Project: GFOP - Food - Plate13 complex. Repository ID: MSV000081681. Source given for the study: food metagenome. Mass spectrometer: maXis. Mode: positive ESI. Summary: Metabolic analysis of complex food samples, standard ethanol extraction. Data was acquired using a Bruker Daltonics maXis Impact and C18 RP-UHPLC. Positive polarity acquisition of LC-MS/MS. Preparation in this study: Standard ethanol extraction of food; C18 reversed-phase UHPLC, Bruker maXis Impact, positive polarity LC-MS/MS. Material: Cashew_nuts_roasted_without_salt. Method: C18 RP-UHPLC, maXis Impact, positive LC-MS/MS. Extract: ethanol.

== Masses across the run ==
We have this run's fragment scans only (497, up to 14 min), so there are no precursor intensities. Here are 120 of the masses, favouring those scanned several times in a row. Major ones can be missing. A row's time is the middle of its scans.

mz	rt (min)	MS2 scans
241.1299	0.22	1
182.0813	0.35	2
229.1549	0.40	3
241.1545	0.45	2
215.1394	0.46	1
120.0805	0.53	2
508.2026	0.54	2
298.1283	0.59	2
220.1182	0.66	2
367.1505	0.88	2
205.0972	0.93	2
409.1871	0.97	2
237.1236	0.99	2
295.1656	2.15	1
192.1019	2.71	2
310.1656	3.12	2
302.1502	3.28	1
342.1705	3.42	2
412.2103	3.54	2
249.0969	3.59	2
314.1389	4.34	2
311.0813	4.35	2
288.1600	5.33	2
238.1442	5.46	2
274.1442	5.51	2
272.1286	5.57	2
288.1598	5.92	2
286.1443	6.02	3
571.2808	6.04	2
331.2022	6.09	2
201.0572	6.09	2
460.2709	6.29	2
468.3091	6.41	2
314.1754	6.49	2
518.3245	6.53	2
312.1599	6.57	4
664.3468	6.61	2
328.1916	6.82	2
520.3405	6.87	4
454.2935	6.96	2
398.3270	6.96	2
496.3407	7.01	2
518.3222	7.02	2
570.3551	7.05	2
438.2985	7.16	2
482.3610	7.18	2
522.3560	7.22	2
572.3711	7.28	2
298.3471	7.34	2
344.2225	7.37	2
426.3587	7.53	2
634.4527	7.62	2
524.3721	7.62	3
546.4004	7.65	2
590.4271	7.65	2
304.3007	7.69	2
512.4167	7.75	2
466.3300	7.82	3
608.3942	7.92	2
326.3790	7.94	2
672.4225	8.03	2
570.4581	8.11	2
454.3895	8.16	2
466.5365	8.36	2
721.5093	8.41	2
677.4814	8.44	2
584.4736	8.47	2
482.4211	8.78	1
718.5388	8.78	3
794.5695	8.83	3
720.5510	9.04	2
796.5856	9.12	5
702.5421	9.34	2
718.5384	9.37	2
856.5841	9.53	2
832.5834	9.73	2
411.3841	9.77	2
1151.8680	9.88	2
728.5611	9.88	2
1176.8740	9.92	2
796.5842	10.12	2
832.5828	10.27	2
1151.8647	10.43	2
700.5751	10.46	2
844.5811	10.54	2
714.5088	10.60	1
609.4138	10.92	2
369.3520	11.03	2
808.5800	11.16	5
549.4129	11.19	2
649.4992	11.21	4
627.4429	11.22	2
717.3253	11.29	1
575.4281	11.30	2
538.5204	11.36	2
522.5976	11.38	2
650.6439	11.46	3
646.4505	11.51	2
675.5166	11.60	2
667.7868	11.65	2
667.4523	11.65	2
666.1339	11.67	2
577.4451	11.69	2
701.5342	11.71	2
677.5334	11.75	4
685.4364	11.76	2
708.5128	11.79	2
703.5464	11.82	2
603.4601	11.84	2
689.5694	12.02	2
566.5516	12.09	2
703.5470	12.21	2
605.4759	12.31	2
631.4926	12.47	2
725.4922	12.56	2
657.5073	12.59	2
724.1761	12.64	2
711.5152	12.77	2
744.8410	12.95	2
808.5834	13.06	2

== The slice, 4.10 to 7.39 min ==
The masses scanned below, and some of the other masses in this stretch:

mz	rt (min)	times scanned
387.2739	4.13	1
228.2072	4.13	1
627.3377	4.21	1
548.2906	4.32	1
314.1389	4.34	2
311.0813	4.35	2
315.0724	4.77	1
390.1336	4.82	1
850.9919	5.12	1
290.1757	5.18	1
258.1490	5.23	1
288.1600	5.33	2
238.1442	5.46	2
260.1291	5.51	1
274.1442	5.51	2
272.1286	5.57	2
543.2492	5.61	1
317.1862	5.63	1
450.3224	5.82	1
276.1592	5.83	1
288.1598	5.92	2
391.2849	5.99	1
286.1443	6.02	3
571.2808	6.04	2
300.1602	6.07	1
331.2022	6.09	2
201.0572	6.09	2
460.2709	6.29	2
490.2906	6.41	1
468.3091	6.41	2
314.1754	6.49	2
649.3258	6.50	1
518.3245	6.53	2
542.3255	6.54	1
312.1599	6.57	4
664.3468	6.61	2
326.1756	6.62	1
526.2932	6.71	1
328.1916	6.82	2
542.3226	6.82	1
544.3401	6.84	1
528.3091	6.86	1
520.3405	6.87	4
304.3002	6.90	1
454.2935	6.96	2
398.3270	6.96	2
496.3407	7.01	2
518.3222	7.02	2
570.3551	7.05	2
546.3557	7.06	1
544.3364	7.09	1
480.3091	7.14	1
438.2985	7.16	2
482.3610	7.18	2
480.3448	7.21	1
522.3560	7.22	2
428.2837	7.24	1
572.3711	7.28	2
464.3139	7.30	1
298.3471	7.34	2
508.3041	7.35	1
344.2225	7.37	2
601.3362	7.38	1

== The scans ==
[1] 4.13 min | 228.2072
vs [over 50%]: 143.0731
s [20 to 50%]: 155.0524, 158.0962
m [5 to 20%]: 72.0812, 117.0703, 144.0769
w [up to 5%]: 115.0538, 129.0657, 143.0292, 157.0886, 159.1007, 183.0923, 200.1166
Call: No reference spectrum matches. No formula scored well. By mass alone: 72.0812 C4H10N+.

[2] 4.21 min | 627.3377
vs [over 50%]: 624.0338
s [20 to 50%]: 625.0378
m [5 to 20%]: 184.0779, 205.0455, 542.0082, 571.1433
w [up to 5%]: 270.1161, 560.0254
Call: C30H52NaO12+; most likely C30H52O12 as [M+Na]+. No structure assigned. Much of the strong signal is not assigned to this ion.

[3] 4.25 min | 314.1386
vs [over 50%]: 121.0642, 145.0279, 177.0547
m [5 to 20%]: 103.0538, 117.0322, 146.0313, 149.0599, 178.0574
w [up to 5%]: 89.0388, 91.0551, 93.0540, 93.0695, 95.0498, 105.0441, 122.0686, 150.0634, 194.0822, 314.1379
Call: Level 2: feruloyltyramine | C18H19NO4 | [M+H]+ | C(=O)(C=Cc1ccc(O)c(OC)c1)NCCc1ccc(O)cc1. (Benzenoids > Phenols).
Peak assignments: 314.1379 C18H20NO4+ (precursor) | 177.0547 C10H9O3+ feruloyl acylium | 149.0599 C9H9O2+ | 145.0279 C9H5O2+ | 121.0642 C8H9O+ | 103.0538 C8H7+ | 95.0498 C6H7O+ | 93.0695 C7H9+ | 89.0388 C7H5+

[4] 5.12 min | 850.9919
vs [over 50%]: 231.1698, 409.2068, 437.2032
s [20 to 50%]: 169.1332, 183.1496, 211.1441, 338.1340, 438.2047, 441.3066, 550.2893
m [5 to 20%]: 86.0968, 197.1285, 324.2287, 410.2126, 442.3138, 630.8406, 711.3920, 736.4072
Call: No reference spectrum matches. No formula scored well. By mass alone: 169.1332 C9H17N2O+, 86.0968 C5H12N+.

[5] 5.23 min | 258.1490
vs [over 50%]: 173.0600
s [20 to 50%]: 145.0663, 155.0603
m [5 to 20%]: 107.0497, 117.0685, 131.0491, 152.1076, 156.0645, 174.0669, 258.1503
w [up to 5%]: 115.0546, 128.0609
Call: [M+H]+ of C16H19NO2; best candidate, uncertain: Coumaperine, O=C(C=CC=Cc1ccc(O)cc1)N1CCCCC1. Estimated probability 0.51.
Candidates for C16H19NO2 [M+H]+, with the chance of each: Coumaperine, O=C(C=CC=Cc1ccc(O)cc1)N1CCCCC1 (0.51) | 5-(3-hydroxyphenyl)-1-piperidin-1-ylpenta-2,4-dien-1-one, O=C(C=CC=Cc1cccc(O)c1)N1CCCCC1 (0.05) | none of these (0.44)
Peak assignments: 258.1503 C16H20NO2+ (precursor) | 174.0669 C11H10O2+• | 173.0600 C11H9O2+ (loss of C5H11N) | 152.1076 C9H14NO+ | 131.0491 C9H7O+ | 107.0497 C7H7O+

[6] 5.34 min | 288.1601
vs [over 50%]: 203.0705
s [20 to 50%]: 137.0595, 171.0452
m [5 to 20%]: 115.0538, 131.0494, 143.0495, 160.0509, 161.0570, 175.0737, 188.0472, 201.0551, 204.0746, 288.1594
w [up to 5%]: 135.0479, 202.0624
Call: Composition C17H22NO3+; not identified further. Estimated probability 1.00. Likely class: Phenols.
Peak assignments: 288.1594 C17H22NO3+ (precursor) | 203.0705 C12H11O3+ (loss of C5H11N) | 201.0551 C12H9O3+ (loss of C5H13N) | 188.0472 C11H8O3+• | 143.0495 C10H7O+ | 137.0595 C8H9O2+ | 131.0494 C9H7O+ | 115.0538 C9H7+

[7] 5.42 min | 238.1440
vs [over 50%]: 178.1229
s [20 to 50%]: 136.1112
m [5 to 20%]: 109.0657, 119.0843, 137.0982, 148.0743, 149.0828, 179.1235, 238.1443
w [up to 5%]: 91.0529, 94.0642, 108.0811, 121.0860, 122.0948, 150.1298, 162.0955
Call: C13H20NO3+; most likely C13H19NO3 as [M+H]+. No structure assigned. Estimated probability 0.86.
Peak assignments: 238.1443 C13H20NO3+ (precursor) | 178.1229 C11H16NO+ (loss of C2H4O2) | 136.1112 C9H14N+ | 121.0860 C5H13O3+

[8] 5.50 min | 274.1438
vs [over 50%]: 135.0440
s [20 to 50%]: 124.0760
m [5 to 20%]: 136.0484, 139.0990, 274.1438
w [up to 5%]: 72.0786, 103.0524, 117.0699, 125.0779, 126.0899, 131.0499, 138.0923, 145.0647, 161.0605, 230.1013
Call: Likely Piperamide-C5:1, O=C(C=CCCc1ccc2c(c1)OCO2)N1CCCC1 (C16H19NO3, [M+H]+). Estimated probability 0.71. Likely class: Benzodioxoles.
Candidates for C16H19NO3 [M+H]+, with the chance of each: Piperamide-C5:1, O=C(C=CCCc1ccc2c(c1)OCO2)N1CCCC1 (0.71) | none of these (0.29)
Peak assignments: 274.1438 C16H20NO3+ (precursor) | 135.0440 C8H7O2+ methylenedioxybenzyl or methoxybenzoyl | 124.0760 C7H10NO+

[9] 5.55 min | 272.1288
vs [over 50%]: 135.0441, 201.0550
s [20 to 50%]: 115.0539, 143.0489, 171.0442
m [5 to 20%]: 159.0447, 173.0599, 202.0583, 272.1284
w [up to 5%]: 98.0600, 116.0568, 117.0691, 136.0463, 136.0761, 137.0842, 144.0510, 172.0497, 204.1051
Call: [M+H]+ of Piperyline (C16H17NO3); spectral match. O=C(C=CC=Cc1ccc2c(c1)OCO2)N1CCCC1. (Organoheterocyclic compounds / Benzodioxoles).
Peak assignments: 272.1284 C16H18NO3+ (precursor) | 201.0550 C12H9O3+ (loss of C4H9N) | 173.0599 C11H9O2+ (loss of C5H9NO) | 171.0442 C11H7O2+ | 159.0447 C10H7O2+ | 143.0489 C10H7O+ | 136.0761 C8H10NO+ | 135.0441 C8H7O2+ | 117.0691 C9H9+ | 115.0539 C9H7+ | 98.0600 C5H8NO+

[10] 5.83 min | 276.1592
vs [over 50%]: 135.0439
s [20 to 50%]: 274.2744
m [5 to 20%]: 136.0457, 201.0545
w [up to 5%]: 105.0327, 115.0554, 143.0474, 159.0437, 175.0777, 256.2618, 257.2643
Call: Tentative composition C16H22NO3+. Estimated probability 0.70. Likely class: Benzodioxoles.
Peak assignments: 135.0439 C8H7O2+

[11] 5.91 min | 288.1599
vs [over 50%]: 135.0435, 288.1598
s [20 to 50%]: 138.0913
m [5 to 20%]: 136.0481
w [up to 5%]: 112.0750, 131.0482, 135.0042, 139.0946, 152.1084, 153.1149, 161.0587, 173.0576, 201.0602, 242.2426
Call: Level 2: Piperanine | C17H21NO3 | [M+H]+ | O=C(C=CCCc1ccc2c(c1)OCO2)N1CCCCC1. Compound class: Organoheterocyclic compounds > Benzodioxoles.
Peak assignments: 288.1598 C17H22NO3+ (precursor) | 161.0587 C10H9O2+ | 138.0913 C8H12NO+ | 135.0435 C8H7O2+ methylenedioxybenzyl or methoxybenzoyl | 131.0482 C9H7O+

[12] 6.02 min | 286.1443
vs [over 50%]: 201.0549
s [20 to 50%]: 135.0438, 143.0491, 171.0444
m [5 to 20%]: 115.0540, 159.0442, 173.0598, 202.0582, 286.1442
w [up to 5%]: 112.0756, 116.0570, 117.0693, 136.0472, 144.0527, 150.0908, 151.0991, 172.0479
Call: C17H19NO3, seen as [M+H]+. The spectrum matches Piperine, O=C(C=CC=Cc1ccc2c(c1)OCO2)N1CCCCC1 (MSI level 2). Belongs to Alkaloids and derivatives.
Peak assignments: 286.1442 C17H20NO3+ (precursor) | 201.0549 C12H9O3+ (loss of C5H11N) | 173.0598 C11H9O2+ | 171.0444 C11H7O2+ | 159.0442 C10H7O2+ | 150.0908 C9H12NO+ | 143.0491 C10H7O+ | 135.0438 C8H7O2+ | 117.0693 C9H9+ | 115.0540 C9H7+ | 112.0756 C6H10NO+

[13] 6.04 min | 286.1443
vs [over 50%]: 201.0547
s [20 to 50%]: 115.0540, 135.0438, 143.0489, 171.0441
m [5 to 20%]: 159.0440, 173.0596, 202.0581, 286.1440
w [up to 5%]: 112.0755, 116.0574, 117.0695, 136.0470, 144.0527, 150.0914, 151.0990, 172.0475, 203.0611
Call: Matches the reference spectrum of Piperine. Formula C17H19NO3, ion [M+H]+, structure O=C(C=CC=Cc1ccc2c(c1)OCO2)N1CCCCC1. Compound class: Alkaloids and derivatives.
Peak assignments: 286.1440 C17H20NO3+ (precursor) | 201.0547 C12H9O3+ (loss of C5H11N) | 173.0596 C11H9O2+ | 171.0441 C11H7O2+ | 159.0440 C10H7O2+ | 150.0914 C9H12NO+ | 143.0489 C10H7O+ | 135.0438 C8H7O2+ | 117.0695 C9H9+ | 115.0540 C9H7+ | 112.0755 C6H10NO+

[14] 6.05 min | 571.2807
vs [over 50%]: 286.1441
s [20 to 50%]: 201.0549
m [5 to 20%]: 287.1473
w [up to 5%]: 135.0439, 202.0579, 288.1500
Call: Appears at about the same time as scan 12, and the two masses fit one molecule, C17H19NO3, as [M+H]+ there and [2M+H]+ here. The ion is then C34H39N2O6+.
Peak assignments: 286.1441 C17H20NO3+ | 201.0549 C12H9O3+

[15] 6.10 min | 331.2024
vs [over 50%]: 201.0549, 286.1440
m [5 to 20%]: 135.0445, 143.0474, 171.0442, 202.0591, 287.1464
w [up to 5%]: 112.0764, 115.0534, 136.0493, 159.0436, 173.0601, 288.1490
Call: C19H27N2O3+; most likely C19H26N2O3 as [M+H]+. No structure assigned. Estimated probability 0.99. Likely class: Benzodioxoles.
Peak assignments: 286.1440 C17H20NO3+ (loss of C2H7N) | 201.0549 C12H9O3+ | 173.0601 C11H9O2+ | 171.0442 C11H7O2+ | 135.0445 C8H7O2+ | 115.0534 C9H7+

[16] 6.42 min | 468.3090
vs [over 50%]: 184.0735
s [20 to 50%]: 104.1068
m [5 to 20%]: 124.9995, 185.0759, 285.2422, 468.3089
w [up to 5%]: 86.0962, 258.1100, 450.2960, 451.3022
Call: LPC 14:0, C22H46NO7P, [M+H]+; lysophosphatidylcholine by its class-specific fragments.
Peak assignments: 468.3089 C22H47NO7P+ (precursor) | 285.2422 C17H33O3+ | 184.0735 C5H15NO4P+ | 124.9995 C2H6O4P+ | 104.1068 C5H14NO+ | 86.0962 C5H12N+

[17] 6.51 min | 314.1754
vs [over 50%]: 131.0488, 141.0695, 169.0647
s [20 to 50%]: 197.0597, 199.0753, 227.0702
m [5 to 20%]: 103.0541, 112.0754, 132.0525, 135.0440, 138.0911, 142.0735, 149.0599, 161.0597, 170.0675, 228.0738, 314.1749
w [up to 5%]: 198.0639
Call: Composition C19H24NO3+; not identified further. Estimated probability 1.00. Likely class: Benzodioxoles.
Peak assignments: 314.1749 C19H24NO3+ (precursor) | 227.0702 C14H11O3+ (loss of C5H13N) | 199.0753 C13H11O2+ | 197.0597 C13H9O2+ | 169.0647 C12H9O+ | 161.0597 C10H9O2+ | 149.0599 C9H9O2+ | 141.0695 C11H9+ | 138.0911 C8H12NO+ | 135.0440 C8H7O2+ | 131.0488 C9H7O+ | 112.0754 C6H10NO+ | 103.0541 C8H7+

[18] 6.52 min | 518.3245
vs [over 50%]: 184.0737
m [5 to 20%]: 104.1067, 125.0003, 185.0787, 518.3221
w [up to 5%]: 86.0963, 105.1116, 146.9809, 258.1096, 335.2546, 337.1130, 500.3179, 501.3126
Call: [M+H]+ of LPC 18:3, C26H48NO7P (rule-based lipid annotation).
Peak assignments: 518.3221 C26H49NO7P+ (precursor) | 184.0737 C5H15NO4P+ | 125.0003 C2H6O4P+ | 104.1067 C5H14NO+

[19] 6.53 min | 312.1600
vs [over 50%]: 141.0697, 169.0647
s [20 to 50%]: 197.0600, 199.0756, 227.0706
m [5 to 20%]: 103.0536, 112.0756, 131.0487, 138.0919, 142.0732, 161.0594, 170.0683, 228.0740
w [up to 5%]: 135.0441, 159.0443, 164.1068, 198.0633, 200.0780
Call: Composition C19H22NO3+; not identified further. Estimated probability 1.00. Likely class: Benzodioxoles.
Peak assignments: 227.0706 C14H11O3+ (loss of C5H11N) | 199.0756 C13H11O2+ | 197.0600 C13H9O2+ | 169.0647 C12H9O+ | 161.0594 C10H9O2+ | 141.0697 C11H9+ | 138.0919 C8H12NO+ | 131.0487 C9H7O+ | 112.0756 C6H10NO+ | 103.0536 C8H7+

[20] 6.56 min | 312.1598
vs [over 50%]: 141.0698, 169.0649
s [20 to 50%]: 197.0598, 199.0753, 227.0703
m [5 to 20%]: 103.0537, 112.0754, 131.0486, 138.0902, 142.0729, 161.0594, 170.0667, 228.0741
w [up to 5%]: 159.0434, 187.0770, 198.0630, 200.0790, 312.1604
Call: Composition C19H22NO3+; not identified further. Estimated probability 1.00. Likely class: Benzodioxoles.
Peak assignments: 312.1604 C19H22NO3+ (precursor) | 227.0703 C14H11O3+ (loss of C5H11N) | 199.0753 C13H11O2+ | 197.0598 C13H9O2+ | 169.0649 C12H9O+ | 161.0594 C10H9O2+ | 141.0698 C11H9+ | 138.0902 C8H12NO+ | 131.0486 C9H7O+ | 112.0754 C6H10NO+ | 103.0537 C8H7+

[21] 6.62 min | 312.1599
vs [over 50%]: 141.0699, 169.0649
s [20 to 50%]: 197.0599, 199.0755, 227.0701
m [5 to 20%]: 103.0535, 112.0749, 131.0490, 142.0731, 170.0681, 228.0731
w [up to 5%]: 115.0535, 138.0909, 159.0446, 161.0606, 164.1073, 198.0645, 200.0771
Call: Composition C19H22NO3+; not identified further. Estimated probability 1.00. Likely class: Benzodioxoles.
Peak assignments: 227.0701 C14H11O3+ (loss of C5H11N) | 199.0755 C13H11O2+ | 197.0599 C13H9O2+ | 169.0649 C12H9O+ | 141.0699 C11H9+ | 131.0490 C9H7O+ | 112.0749 C6H10NO+ | 103.0535 C8H7+

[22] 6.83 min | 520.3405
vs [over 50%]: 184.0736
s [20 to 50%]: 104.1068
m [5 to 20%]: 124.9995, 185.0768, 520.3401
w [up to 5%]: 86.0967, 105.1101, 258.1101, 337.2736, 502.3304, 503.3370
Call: Fragments are those of a lysophosphatidylcholine. Mass fits LPC 18:2, C26H50NO7P, as [M+H]+.
Peak assignments: 520.3401 C26H51NO7P+ (precursor) | 184.0736 C5H15NO4P+ | 124.9995 C2H6O4P+ | 104.1068 C5H14NO+

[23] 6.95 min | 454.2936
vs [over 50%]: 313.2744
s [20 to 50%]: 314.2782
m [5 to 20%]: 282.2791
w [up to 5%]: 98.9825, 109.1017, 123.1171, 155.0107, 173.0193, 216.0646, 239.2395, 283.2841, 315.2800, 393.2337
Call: Level 3: LPE 16:0 | C21H44NO7P | [M+H]+.
Peak assignments: 313.2744 C19H37O3+ | 282.2791 C18H36NO+

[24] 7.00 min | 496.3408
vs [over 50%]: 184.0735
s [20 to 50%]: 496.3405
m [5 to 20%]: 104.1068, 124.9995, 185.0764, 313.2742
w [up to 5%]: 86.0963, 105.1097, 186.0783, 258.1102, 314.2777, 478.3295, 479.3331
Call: [M+H]+ of LPC 16:0, C24H50NO7P (rule-based lipid annotation).
Peak assignments: 496.3405 C24H51NO7P+ (precursor) | 478.3295 C24H49NO6P+ (loss of H2O) | 313.2742 C19H37O3+ | 184.0735 C5H15NO4P+ | 124.9995 C2H6O4P+ | 104.1068 C5H14NO+

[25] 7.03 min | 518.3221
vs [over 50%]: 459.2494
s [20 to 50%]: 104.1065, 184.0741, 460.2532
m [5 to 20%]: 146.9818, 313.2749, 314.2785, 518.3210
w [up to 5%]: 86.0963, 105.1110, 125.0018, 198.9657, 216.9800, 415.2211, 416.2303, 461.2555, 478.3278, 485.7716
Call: Elutes with scan 24, and together they fit one molecule, C24H50NO7P, as [M+H]+ there and [M+Na]+ here. C24H50NO7P, [M+Na]+: LPC 16:0 or an isomer (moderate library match). Belongs to lysophosphatidylcholine.
Peak assignments: 518.3210 C24H50NNaO7P+ (precursor) | 459.2494 C21H41NaO7P+ (loss of C3H9N) | 415.2211 C19H37NaO6P+ | 146.9818 C2H5NaO4P+ | 104.1065 C5H14NO+ | 86.0963 C5H12N+

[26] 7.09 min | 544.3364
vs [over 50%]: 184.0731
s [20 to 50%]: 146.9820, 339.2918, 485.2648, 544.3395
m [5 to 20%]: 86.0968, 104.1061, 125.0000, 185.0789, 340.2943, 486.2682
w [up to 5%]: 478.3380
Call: Composition C26H52NNaO7P+; not identified further. Estimated probability 0.95. Likely class: Glycerophospholipids.
Peak assignments: 544.3395 C26H52NNaO7P+ (precursor) | 485.2648 C23H43NaO7P+ (loss of C3H9N) | 339.2918 C24H37N+• | 146.9820 C2H5NaO4P+ | 104.1061 C5H14NO+ | 86.0968 C5H12N+

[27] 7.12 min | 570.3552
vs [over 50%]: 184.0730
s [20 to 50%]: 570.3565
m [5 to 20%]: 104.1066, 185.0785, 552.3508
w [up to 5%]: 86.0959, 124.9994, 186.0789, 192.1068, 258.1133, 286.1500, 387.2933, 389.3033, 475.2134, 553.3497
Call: Fragments are those of a lysophosphatidylcholine. Mass fits LPC 22:5, C30H52NO7P, as [M+H]+.
Peak assignments: 570.3565 C30H53NO7P+ (precursor) | 184.0730 C5H15NO4P+ | 124.9994 C2H6O4P+ | 104.1066 C5H14NO+ | 86.0959 C5H12N+

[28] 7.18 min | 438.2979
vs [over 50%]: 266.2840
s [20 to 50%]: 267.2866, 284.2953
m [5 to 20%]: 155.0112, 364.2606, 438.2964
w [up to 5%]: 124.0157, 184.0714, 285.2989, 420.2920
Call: [M+H]+ of C21H44NO6P. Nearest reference: LPE O-16:1; the fit is partial. Compound class: ether lysophosphatidylethanolamine.
Peak assignments: 438.2964 C21H45NO6P+ (precursor) | 364.2606 C18H39NO4P+ (loss of C3H6O2) | 284.2953 C18H38NO+ | 266.2840 C18H36N+ | 124.0157 C2H7NO3P+

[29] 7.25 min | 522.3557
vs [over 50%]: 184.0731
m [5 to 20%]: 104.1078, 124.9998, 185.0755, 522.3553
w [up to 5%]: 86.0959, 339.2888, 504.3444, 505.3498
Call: LPC 18:1, C26H52NO7P, [M+H]+; lysophosphatidylcholine by its class-specific fragments.
Peak assignments: 522.3553 C26H53NO7P+ (precursor) | 504.3444 C26H51NO6P+ (loss of H2O) | 184.0731 C5H15NO4P+ | 124.9998 C2H6O4P+ | 104.1078 C5H14NO+

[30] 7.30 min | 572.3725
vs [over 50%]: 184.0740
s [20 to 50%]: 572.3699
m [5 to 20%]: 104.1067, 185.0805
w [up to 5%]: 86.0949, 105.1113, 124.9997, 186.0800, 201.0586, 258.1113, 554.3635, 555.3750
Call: Lipid: LPC 22:4 (C30H54NO7P, [M+H]+).
Peak assignments: 572.3699 C30H55NO7P+ (precursor) | 185.0805 C9H13O4+ | 184.0740 C5H15NO4P+ | 124.9997 C2H6O4P+ | 104.1067 C5H14NO+

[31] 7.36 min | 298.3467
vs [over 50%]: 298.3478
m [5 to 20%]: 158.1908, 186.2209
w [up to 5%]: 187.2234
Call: Composition C20H44N+; not identified further. Estimated probability 1.00. Likely class: Organonitrogen compounds.
Peak assignments: 298.3478 C20H44N+ (precursor) | 186.2209 C12H28N+ | 158.1908 C10H24N+

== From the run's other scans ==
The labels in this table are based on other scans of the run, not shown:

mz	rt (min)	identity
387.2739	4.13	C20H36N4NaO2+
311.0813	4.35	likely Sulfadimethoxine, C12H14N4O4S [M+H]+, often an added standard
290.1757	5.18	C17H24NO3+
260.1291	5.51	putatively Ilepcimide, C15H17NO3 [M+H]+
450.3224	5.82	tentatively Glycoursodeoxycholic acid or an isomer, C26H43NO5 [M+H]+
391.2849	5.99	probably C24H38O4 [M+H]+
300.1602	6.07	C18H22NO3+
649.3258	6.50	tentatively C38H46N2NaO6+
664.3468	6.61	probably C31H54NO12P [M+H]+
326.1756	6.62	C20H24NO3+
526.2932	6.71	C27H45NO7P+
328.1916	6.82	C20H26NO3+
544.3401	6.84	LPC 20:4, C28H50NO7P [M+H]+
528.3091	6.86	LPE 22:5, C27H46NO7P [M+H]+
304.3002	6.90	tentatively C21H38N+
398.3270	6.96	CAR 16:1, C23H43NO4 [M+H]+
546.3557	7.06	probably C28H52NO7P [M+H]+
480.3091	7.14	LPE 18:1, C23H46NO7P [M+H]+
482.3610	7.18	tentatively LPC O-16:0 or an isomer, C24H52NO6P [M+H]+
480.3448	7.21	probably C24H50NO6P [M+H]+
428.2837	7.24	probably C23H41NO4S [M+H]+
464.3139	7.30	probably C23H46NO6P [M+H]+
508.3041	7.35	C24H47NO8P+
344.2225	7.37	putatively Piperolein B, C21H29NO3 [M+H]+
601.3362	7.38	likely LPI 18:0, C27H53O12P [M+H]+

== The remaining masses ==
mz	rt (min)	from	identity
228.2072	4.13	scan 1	unknown
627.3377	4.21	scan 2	probably C30H52O12 [M+Na]+ (the spectrum may be mixed)
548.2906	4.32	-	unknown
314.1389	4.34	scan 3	putatively feruloyltyramine, C18H19NO4 [M+H]+
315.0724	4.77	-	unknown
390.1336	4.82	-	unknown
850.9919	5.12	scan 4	unknown
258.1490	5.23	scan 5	tentatively Coumaperine, C16H19NO2 [M+H]+
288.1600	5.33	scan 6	C17H22NO3+
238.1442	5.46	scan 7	probably C13H19NO3 [M+H]+
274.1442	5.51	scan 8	likely Piperamide-C5:1, C16H19NO3 [M+H]+
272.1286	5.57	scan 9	putatively Piperyline, C16H17NO3 [M+H]+
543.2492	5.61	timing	probably [2M+H]+ of the molecule that gives 272.1286 (putatively Piperyline)
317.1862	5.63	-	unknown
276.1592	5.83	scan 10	tentatively C16H22NO3+
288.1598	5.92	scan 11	putatively Piperanine, C17H21NO3 [M+H]+
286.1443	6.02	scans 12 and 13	putatively Piperine, C17H19NO3 [M+H]+
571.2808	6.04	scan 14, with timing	probably [2M+H]+ of the molecule that gives 286.1443 (putatively Piperine)
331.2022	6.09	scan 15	probably C19H26N2O3 [M+H]+
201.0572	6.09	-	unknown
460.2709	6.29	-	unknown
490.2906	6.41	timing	probably [M+Na]+ of the molecule that gives 468.3091 (LPC 14:0)
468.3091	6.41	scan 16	LPC 14:0, C22H46NO7P [M+H]+
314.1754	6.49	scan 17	C19H24NO3+
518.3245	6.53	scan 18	LPC 18:3, C26H48NO7P [M+H]+
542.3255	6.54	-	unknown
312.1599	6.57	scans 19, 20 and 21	C19H22NO3+
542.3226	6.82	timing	probably [M+Na]+ of the molecule that gives 520.3405 (LPC 18:2)
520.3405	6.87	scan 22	LPC 18:2, C26H50NO7P [M+H]+
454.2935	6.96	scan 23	LPE 16:0, C21H44NO7P [M+H]+
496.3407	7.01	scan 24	LPC 16:0, C24H50NO7P [M+H]+
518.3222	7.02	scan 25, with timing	probably [M+Na]+ of the molecule that gives 496.3407 (LPC 16:0)
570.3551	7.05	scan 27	LPC 22:5, C30H52NO7P [M+H]+
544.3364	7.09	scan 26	C26H52NNaO7P+
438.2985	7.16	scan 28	tentatively LPE O-16:1 or an isomer, C21H44NO6P [M+H]+
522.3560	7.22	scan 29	LPC 18:1, C26H52NO7P [M+H]+
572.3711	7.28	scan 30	LPC 22:4, C30H54NO7P [M+H]+
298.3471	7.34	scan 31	C20H44N+

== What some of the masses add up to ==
- At 5.57 min, 2 masses probably come from one molecule, putatively Piperyline (C16H17NO3): 272.1286 [M+H]+ and 543.2492 [2M+H]+.
- At 6.02 min, 2 masses probably come from one molecule, putatively Piperine (C17H19NO3): 286.1443 [M+H]+ and 571.2808 [2M+H]+.
- At 6.41 min, 2 masses probably come from one molecule, LPC 14:0 (C22H46NO7P): 468.3091 [M+H]+ and 490.2906 [M+Na]+.
- At 6.87 min, 2 masses probably come from one molecule, LPC 18:2 (C26H50NO7P): 520.3405 [M+H]+ and 542.3226 [M+Na]+.
- At 7.01 min, 2 masses probably come from one molecule, LPC 16:0 (C24H50NO7P): 496.3407 [M+H]+ and 518.3222 [M+Na]+.